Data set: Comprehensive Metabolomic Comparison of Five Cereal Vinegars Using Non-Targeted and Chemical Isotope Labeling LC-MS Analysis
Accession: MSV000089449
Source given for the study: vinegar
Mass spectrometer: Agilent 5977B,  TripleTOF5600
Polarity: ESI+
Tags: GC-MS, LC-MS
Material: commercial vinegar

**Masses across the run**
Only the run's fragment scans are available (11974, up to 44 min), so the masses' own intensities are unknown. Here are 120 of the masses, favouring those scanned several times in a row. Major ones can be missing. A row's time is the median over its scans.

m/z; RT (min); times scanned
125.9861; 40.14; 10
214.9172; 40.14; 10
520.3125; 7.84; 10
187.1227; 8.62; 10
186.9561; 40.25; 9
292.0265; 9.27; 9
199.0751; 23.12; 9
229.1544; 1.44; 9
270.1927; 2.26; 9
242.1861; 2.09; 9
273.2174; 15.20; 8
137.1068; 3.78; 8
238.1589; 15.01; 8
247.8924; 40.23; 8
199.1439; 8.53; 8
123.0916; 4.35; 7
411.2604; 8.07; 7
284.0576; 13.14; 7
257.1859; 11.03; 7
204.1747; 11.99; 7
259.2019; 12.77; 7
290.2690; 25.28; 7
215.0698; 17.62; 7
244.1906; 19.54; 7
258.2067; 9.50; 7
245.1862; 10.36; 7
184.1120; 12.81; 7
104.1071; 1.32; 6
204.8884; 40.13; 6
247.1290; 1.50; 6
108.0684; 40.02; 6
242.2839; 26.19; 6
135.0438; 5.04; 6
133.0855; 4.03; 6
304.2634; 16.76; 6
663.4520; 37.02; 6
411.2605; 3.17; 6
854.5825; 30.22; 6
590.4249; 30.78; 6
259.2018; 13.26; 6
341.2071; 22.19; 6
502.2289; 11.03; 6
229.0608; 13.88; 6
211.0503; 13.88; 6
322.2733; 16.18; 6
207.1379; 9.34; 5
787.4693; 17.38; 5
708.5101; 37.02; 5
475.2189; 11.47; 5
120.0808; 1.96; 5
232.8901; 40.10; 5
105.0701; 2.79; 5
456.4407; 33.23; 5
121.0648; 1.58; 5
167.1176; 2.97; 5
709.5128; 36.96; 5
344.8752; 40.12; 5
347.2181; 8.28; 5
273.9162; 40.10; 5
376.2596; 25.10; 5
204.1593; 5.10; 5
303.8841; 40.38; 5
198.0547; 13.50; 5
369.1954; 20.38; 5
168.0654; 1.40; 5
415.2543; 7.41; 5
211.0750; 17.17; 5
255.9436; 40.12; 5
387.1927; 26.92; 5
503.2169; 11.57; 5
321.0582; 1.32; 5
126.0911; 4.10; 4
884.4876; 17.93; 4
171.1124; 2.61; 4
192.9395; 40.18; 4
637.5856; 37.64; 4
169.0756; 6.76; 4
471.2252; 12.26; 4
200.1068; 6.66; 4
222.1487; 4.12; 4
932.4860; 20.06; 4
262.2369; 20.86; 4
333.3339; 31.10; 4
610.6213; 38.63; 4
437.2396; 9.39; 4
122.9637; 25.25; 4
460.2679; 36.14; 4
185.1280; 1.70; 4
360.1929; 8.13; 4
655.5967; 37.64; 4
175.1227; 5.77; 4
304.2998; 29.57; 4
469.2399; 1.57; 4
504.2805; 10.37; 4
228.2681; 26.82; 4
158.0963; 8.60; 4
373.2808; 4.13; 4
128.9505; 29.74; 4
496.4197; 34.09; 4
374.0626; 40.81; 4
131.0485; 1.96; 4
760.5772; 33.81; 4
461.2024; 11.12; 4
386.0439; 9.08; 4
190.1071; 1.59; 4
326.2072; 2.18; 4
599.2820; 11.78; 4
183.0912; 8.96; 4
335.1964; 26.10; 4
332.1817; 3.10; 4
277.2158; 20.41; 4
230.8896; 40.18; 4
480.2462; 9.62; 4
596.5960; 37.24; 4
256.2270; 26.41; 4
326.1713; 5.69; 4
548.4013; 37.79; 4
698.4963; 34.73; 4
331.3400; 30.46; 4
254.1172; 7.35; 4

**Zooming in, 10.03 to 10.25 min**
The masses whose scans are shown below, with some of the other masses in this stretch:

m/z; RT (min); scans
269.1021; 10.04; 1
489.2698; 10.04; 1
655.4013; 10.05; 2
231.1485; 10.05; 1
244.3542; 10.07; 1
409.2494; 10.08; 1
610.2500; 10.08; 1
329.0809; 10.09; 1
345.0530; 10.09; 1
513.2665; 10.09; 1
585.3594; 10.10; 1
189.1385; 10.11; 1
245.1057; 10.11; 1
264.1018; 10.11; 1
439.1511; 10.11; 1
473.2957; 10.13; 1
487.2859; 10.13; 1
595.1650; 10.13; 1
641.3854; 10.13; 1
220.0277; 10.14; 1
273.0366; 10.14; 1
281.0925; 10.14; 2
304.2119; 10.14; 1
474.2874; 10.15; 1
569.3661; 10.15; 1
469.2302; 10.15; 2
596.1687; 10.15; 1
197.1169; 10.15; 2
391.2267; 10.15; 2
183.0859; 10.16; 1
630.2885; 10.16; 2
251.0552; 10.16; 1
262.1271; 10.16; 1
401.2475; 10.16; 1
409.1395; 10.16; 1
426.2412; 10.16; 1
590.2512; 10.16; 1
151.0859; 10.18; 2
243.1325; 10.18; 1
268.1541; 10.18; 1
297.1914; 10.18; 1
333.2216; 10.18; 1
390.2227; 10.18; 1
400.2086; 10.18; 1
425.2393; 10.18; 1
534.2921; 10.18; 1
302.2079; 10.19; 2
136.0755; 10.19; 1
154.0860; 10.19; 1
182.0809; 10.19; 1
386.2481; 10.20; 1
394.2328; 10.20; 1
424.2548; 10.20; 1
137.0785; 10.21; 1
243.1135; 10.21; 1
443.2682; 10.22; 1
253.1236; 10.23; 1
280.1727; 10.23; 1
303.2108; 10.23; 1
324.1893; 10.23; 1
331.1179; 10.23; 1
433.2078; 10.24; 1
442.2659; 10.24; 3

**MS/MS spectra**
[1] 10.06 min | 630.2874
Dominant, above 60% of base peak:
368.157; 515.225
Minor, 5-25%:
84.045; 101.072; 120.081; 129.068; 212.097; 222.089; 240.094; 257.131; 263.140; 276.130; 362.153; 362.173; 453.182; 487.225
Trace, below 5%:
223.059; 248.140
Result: C29H40N7O9+; most likely C29H39N7O9 as [M+H]+. No structure assigned. Class: Polypeptides.
Assigned peaks: 368.157 = C15H22N5O6+; 276.130 = C9H18N5O5+; 263.140 = C14H19N2O3+; 257.131 = C15H17N2O2+; 248.140 = C13H18N3O2+; 240.094 = C5H14N5O6+; 223.059 = C11H11O5+; 120.081 = C8H10N+; 84.045 = C4H6NO+
Possible structures for C29H39N7O9 [M+H]+ (probability): NC(=O)CCC(NC(=O)C1CCC(=O)N1)C(=O)NC(CCC(N)=O)C(=O)NC(Cc1ccccc1)C(=O)N1CCCC1C(=O)O (in silico) 0.21; something else 0.79

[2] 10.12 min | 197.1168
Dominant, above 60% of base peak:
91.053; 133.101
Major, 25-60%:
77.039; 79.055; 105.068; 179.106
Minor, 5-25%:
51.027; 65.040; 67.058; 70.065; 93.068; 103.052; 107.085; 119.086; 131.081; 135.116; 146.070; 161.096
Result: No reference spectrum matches. No confident formula. Neutral losses: H2O to 179.106, 2 H2O to 161.096, CH2O2 + H2O to 133.101. Low-mass fragments fit 135.116 C10H15+, 131.081 C5H11N2O2+, 119.086 C9H11+, 107.085 C8H11+, 79.055 C6H7+, 77.039 C6H5+.

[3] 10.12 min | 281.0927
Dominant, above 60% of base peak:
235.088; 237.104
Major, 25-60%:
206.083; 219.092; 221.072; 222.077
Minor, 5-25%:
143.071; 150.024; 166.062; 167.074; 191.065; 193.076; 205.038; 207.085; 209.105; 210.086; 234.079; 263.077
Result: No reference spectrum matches. No confident formula. Neutral losses: CO2 to 237.104, CH2O2 to 235.088, C2H4O2 to 221.072.

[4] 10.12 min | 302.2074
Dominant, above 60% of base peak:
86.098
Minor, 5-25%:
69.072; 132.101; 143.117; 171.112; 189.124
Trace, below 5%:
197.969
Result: Ion formula C14H28N3O4+; adduct and structure open. This scan alone may not settle the call.

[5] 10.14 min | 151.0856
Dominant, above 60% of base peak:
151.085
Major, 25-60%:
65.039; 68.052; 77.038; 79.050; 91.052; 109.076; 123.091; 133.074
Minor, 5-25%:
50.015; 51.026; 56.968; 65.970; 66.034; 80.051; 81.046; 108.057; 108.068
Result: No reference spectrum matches. No confident formula. Neutral losses: CO to 123.091, C2H2O to 109.076. Low-mass fragments fit 123.091 C7H11N2+, 109.076 C6H9N2+, 81.046 C4H5N2+, 66.034 C4H4N+, 65.039 C5H5+.

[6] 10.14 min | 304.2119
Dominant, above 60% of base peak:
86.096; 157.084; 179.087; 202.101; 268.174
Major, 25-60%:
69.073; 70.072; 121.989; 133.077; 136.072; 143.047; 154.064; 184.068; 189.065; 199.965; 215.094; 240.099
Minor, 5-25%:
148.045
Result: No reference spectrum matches. No confident formula. Low-mass fragments fit 86.096 C5H12N+. Possible markers: 86.096 (leucine or isoleucine immonium).

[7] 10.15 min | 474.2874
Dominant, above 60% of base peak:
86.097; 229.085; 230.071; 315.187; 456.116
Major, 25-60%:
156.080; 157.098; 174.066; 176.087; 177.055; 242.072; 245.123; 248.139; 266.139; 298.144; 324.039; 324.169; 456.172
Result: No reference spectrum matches. No confident formula. Low-mass fragments fit 86.097 C5H12N+. Possible markers: 86.097 (leucine or isoleucine immonium).

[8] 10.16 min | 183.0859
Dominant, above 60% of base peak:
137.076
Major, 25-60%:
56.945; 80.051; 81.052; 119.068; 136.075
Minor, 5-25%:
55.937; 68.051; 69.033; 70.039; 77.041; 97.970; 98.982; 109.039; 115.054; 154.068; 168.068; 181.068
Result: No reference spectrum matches. No confident formula. Low-mass fragments fit 109.039 C5H5N2O+.

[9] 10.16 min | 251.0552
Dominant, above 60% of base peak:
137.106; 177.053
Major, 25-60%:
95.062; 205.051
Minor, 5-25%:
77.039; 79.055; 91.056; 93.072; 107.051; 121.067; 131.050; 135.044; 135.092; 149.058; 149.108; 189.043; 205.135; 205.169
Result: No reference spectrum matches. No confident formula. Neutral losses: CH2O2 to 205.051. Low-mass fragments fit 95.062 C5H7N2+, 79.055 C6H7+, 77.039 C6H5+.

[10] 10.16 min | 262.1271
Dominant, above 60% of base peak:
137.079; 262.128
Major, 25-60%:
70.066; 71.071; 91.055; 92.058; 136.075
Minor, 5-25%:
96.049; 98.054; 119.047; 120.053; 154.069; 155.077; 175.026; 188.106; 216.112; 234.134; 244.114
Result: C14H17N2O3+; most likely C14H16N2O3 as [M+H]+. No structure assigned. The selected precursor is its M+1 isotope peak.

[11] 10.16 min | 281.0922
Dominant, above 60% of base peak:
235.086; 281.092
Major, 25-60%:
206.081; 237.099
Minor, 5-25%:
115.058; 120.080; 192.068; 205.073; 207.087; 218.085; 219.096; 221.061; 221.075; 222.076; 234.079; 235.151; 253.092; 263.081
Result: C16H13N2O3+; most likely C16H12N2O3 as [M+H]+. No structure assigned.

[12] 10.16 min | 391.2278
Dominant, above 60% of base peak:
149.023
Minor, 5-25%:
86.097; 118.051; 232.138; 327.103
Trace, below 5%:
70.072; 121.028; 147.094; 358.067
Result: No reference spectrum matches. No confident formula. Low-mass fragments fit 118.051 C4H8NO3+, 86.097 C5H12N+.

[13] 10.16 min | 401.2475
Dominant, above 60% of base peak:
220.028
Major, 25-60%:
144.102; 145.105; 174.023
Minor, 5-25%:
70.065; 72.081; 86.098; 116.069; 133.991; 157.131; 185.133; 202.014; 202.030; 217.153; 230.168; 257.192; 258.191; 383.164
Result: Tentative composition C19H34N3O6+. The selected precursor is its M+1 isotope peak.

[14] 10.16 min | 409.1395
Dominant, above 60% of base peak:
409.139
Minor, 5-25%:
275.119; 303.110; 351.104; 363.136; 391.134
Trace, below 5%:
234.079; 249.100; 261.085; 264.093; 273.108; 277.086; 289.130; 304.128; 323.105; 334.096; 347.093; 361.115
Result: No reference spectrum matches. No confident formula. Neutral losses: CH2O2 to 363.136.

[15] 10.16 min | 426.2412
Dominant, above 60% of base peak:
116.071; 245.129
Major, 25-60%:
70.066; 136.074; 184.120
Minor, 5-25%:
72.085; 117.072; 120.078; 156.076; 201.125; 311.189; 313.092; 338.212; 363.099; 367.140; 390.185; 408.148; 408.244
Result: Tentative composition C20H33N4O6+. The selected precursor is its M+1 isotope peak.

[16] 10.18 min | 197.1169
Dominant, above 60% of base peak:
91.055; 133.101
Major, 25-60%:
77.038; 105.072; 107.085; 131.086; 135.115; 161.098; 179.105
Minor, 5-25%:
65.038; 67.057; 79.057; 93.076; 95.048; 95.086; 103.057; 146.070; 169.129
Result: Tentative composition C11H17O3+. This spectrum alone may not be enough to confirm it.
Assigned peaks: 133.101 = C10H13+ (loss of CH2O2 + H2O); 131.086 = C10H11+; 107.085 = C8H11+ (loss of C3H6O3); 95.086 = C7H11+ (loss of C4H6O3); 91.055 = C7H7+ (loss of C4H10O3); 77.038 = C6H5+ (loss of C5H12O3); 65.038 = C5H5+ (loss of C6H12O3)
Possible structures for C11H16O3 [M+H]+ (probability): Loliolide, CC1(C)CC(O)CC2(C)OC(=O)C=C12 0.48; something else 0.52

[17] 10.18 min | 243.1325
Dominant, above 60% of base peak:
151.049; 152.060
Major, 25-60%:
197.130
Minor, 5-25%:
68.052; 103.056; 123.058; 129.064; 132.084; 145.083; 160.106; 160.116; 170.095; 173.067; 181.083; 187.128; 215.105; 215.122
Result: Tentative composition C11H19N2O4+. This spectrum alone may not be enough to confirm it. Some main peaks are unassigned, so the spectrum may be mixed.

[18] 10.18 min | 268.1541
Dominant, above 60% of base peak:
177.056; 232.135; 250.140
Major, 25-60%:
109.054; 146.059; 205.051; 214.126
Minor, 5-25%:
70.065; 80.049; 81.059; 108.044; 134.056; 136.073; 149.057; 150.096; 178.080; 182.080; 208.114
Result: C14H22NO4+; most likely C14H21NO4 as [M+H]+. No structure assigned.

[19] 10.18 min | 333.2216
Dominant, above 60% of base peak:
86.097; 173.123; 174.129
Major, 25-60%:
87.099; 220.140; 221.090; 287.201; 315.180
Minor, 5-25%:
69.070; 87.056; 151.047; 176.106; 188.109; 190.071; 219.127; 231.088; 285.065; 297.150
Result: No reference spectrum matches. No confident formula. Low-mass fragments fit 87.056 C3H7N2O+, 86.097 C5H12N+, 69.070 C5H9+. Possible markers: 86.097 (leucine or isoleucine immonium).

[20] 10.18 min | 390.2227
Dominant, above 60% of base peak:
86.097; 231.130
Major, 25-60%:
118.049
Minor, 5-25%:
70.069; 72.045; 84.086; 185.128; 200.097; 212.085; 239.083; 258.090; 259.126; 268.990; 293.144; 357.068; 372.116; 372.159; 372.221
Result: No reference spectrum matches. No confident formula. Low-mass fragments fit 118.049 C4H8NO3+, 86.097 C5H12N+, 72.045 C3H6NO+. Possible markers: 86.097 (leucine or isoleucine immonium).

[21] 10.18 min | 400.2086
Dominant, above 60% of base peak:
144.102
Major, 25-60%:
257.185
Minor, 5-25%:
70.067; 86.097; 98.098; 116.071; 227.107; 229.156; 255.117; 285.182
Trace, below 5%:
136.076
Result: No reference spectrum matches. No confident formula. Low-mass fragments fit 116.071 C5H10NO2+, 86.097 C5H12N+.

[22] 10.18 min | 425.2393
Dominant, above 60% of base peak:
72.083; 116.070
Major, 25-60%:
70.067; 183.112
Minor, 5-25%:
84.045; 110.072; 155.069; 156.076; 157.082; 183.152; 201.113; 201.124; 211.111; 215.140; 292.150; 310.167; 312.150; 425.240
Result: Tentative composition C20H33N4O6+.
Assigned peaks: 425.240 = C20H33N4O6+ precursor; 310.167 = C16H24NO5+ (loss of C4H9N3O); 292.150 = C11H22N3O6+ (loss of C9H11N); 215.140 = C10H19N2O3+; 201.124 = C9H17N2O3+; 183.112 = C9H15N2O2+; 156.076 = C6H10N3O2+; 116.070 = C5H10NO2+; 110.072 = C5H8N3+; 84.045 = C4H6NO+

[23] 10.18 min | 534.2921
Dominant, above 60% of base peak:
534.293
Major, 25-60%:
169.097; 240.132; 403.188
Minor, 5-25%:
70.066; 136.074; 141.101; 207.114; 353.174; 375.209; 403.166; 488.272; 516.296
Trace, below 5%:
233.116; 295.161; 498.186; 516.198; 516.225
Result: C26H40N5O7+; most likely C26H39N5O7 as [M+H]+. No structure assigned. Class: Polypeptides.
Assigned peaks: 534.293 = C26H40N5O7+ precursor; 403.188 = C21H27N2O6+ (loss of C5H13N3O); 403.166 = C21H25NO7+•; 375.209 = C24H27N2O2+; 353.174 = C22H25O4+ (loss of C4H15N5O3); 295.161 = C10H23N4O6+; 207.114 = C11H15N2O2+; 169.097 = C8H13N2O2+; 136.074 = C6H8N4+•; 70.066 = C4H8N+

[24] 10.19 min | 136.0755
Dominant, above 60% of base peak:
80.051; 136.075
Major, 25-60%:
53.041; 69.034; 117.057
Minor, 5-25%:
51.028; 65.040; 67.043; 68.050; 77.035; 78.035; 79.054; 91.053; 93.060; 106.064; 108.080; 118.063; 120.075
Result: Ion formula C8H10NO+; adduct and structure open. Possibly formed in the source.

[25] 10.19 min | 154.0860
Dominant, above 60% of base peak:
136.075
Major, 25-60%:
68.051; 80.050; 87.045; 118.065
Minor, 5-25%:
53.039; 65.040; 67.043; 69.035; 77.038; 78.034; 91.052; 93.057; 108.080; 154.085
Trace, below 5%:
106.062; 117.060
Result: Ion formula C8H12NO2+; adduct and structure open.
Assigned peaks: 154.085 = C8H12NO2+ precursor; 136.075 = C8H10NO+ (loss of H2O); 118.065 = C8H8N+ (loss of 2 H2O); 108.080 = C7H10N+ (loss of CH2O2); 87.045 = C4H7O2+ (loss of C4H5N); 80.050 = C5H6N+ (loss of C3H6O2); 78.034 = C5H4N+ (loss of C3H8O2); 69.035 = C4H5O+ (loss of C4H7NO); 65.040 = C5H5+ (loss of C3H7NO2); 53.039 = C4H5+ (loss of C4H7NO2)

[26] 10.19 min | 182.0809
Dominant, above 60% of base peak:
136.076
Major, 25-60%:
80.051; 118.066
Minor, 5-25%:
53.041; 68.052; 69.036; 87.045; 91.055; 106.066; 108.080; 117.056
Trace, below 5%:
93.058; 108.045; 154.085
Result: C9H12NO3+; most likely C9H11NO3 as [M+H]+. No structure assigned.
Assigned peaks: 136.076 = C8H10NO+ (loss of CH2O2); 118.066 = C8H8N+ (loss of CH2O2 + H2O); 108.080 = C7H10N+ (loss of C2H2O3); 108.045 = C6H6NO+ (loss of C3H6O2); 106.066 = C7H8N+ (loss of C2H4O3); 91.055 = C7H7+ (loss of C2H5NO3); 87.045 = C4H7O2+ (loss of C5H5NO)
Possible structures for C9H11NO3 [M+H]+ (probability): 4-(2-Formyl-1H-pyrrol-1-yl)butanoic acid, O=Cc1cccn1CCCC(=O)O 0.08; 4-(3-formylpyrrol-1-yl)butanoic acid, O=Cc1ccn(CCCC(=O)O)c1 0.03; something else 0.89

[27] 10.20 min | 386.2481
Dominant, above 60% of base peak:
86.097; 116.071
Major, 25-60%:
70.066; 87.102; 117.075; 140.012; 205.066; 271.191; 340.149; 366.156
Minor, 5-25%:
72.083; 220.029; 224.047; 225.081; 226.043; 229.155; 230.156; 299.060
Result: Tentative composition C18H33N4O5+. The selected precursor is its M+1 isotope peak.

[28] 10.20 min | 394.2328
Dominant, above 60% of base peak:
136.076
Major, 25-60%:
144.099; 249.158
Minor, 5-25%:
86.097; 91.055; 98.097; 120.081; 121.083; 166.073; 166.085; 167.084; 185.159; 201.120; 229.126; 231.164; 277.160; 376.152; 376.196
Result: C20H32N3O5+; most likely C20H31N3O5 as [M+H]+. No structure assigned.
Assigned peaks: 136.076 = C8H10NO+; 120.081 = C8H10N+; 98.097 = C6H12N+; 91.055 = C7H7+; 86.097 = C5H12N+
Possible structures for C20H31N3O5 [M+H]+ (probability): Tyr-Ile-Val, CCC(C)C(NC(=O)C(N)Cc1ccc(O)cc1)C(=O)NC(C(=O)O)C(C)C 0.15; Tyr-Leu-Val, CC(C)CC(NC(=O)C(N)Cc1ccc(O)cc1)C(=O)NC(C(=O)O)C(C)C 0.13; something else 0.72

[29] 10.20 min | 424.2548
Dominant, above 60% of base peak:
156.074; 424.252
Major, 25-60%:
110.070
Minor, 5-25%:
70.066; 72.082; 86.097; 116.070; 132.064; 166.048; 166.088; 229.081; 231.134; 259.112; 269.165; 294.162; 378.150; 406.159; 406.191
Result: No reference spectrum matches. No confident formula. Low-mass fragments fit 116.070 C5H10NO2+, 86.097 C5H12N+, 72.082 C4H10N+, 70.066 C4H8N+. Possible markers: 86.097 (leucine or isoleucine immonium).

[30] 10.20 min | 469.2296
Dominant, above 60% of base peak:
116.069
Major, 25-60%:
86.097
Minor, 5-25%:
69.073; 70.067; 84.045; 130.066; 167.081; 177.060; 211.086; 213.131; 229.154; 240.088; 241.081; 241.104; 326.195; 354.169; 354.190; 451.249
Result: Tentative composition C21H33N4O8+.
Assigned peaks: 241.104 = C7H17N2O7+; 241.081 = C10H13N2O5+; 240.088 = C11H14NO5+; 229.154 = C11H21N2O3+; 211.086 = C13H11N2O+; 167.081 = C8H11N2O2+; 130.066 = C9H8N+; 86.097 = C5H12N+; 84.045 = C4H6NO+

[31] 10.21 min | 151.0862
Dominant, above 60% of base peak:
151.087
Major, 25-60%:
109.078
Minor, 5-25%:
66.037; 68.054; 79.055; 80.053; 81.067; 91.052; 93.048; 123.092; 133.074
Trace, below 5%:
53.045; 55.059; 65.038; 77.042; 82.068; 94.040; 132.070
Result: C8H11N2O+; most likely C8H10N2O as [M+H]+. No structure assigned.

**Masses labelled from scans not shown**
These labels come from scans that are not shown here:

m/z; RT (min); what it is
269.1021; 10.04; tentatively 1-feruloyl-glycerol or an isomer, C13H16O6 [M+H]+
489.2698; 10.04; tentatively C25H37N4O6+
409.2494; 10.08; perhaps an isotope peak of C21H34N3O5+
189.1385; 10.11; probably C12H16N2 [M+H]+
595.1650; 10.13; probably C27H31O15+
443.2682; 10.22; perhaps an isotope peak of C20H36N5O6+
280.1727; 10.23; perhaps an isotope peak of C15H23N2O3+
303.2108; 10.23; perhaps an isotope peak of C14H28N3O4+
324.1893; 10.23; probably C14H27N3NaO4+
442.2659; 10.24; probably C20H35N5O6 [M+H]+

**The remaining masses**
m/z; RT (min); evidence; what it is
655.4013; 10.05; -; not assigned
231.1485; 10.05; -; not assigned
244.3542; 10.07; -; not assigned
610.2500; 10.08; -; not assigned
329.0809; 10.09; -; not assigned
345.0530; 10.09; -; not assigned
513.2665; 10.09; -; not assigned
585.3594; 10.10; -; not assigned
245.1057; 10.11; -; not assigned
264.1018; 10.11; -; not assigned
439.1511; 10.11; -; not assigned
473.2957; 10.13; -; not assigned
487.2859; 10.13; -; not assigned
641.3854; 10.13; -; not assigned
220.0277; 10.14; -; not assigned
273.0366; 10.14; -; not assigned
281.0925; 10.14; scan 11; probably C16H12N2O3 [M+H]+
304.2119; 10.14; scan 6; not assigned
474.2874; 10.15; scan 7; not assigned
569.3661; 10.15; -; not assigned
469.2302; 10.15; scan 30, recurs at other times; tentatively C21H33N4O8+ (perhaps background, or a peak's tail)
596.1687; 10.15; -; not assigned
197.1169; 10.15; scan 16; tentatively C11H17O3+
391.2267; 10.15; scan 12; not assigned
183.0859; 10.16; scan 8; not assigned
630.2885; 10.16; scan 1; probably C29H39N7O9 [M+H]+
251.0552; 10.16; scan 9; not assigned
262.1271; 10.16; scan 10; perhaps an isotope peak of C14H17N2O3+
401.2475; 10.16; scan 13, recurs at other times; perhaps an isotope peak of C19H34N3O6+ (perhaps background, or a peak's tail)
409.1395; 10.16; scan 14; not assigned
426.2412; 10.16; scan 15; perhaps an isotope peak of C20H33N4O6+
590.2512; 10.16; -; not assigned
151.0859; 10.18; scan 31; probably C8H10N2O [M+H]+
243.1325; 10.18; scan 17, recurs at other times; tentatively C11H19N2O4+ (the spectrum may be mixed) (perhaps background, or a peak's tail)
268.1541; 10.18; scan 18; probably C14H21NO4 [M+H]+
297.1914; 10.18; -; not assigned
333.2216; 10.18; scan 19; not assigned
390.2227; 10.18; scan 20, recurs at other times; not assigned (perhaps background, or a peak's tail)
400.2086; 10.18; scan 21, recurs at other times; not assigned (perhaps background, or a peak's tail)
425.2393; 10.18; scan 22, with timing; probably [M+H-NH3]+ of the molecule that gives 442.2659 (C20H35N5O6)
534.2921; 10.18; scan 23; probably C26H39N5O7 [M+H]+
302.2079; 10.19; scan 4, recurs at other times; probably C14H28N3O4+ (perhaps background, or a peak's tail)
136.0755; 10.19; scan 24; probably C8H10NO+
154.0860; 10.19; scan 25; C8H12NO2+
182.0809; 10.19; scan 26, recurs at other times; probably C9H11NO3 [M+H]+ (perhaps background, or a peak's tail)
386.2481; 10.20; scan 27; perhaps an isotope peak of C18H33N4O5+
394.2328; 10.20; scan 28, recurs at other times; probably C20H31N3O5 [M+H]+ (perhaps background, or a peak's tail)
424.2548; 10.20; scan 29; not assigned
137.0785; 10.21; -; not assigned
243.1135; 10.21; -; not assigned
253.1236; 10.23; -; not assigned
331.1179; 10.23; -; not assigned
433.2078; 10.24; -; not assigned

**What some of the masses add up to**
- At 10.24 min, 2 masses probably come from one molecule, C20H35N5O6: 442.2659 [M+H]+ and 425.2393 [M+H-NH3]+.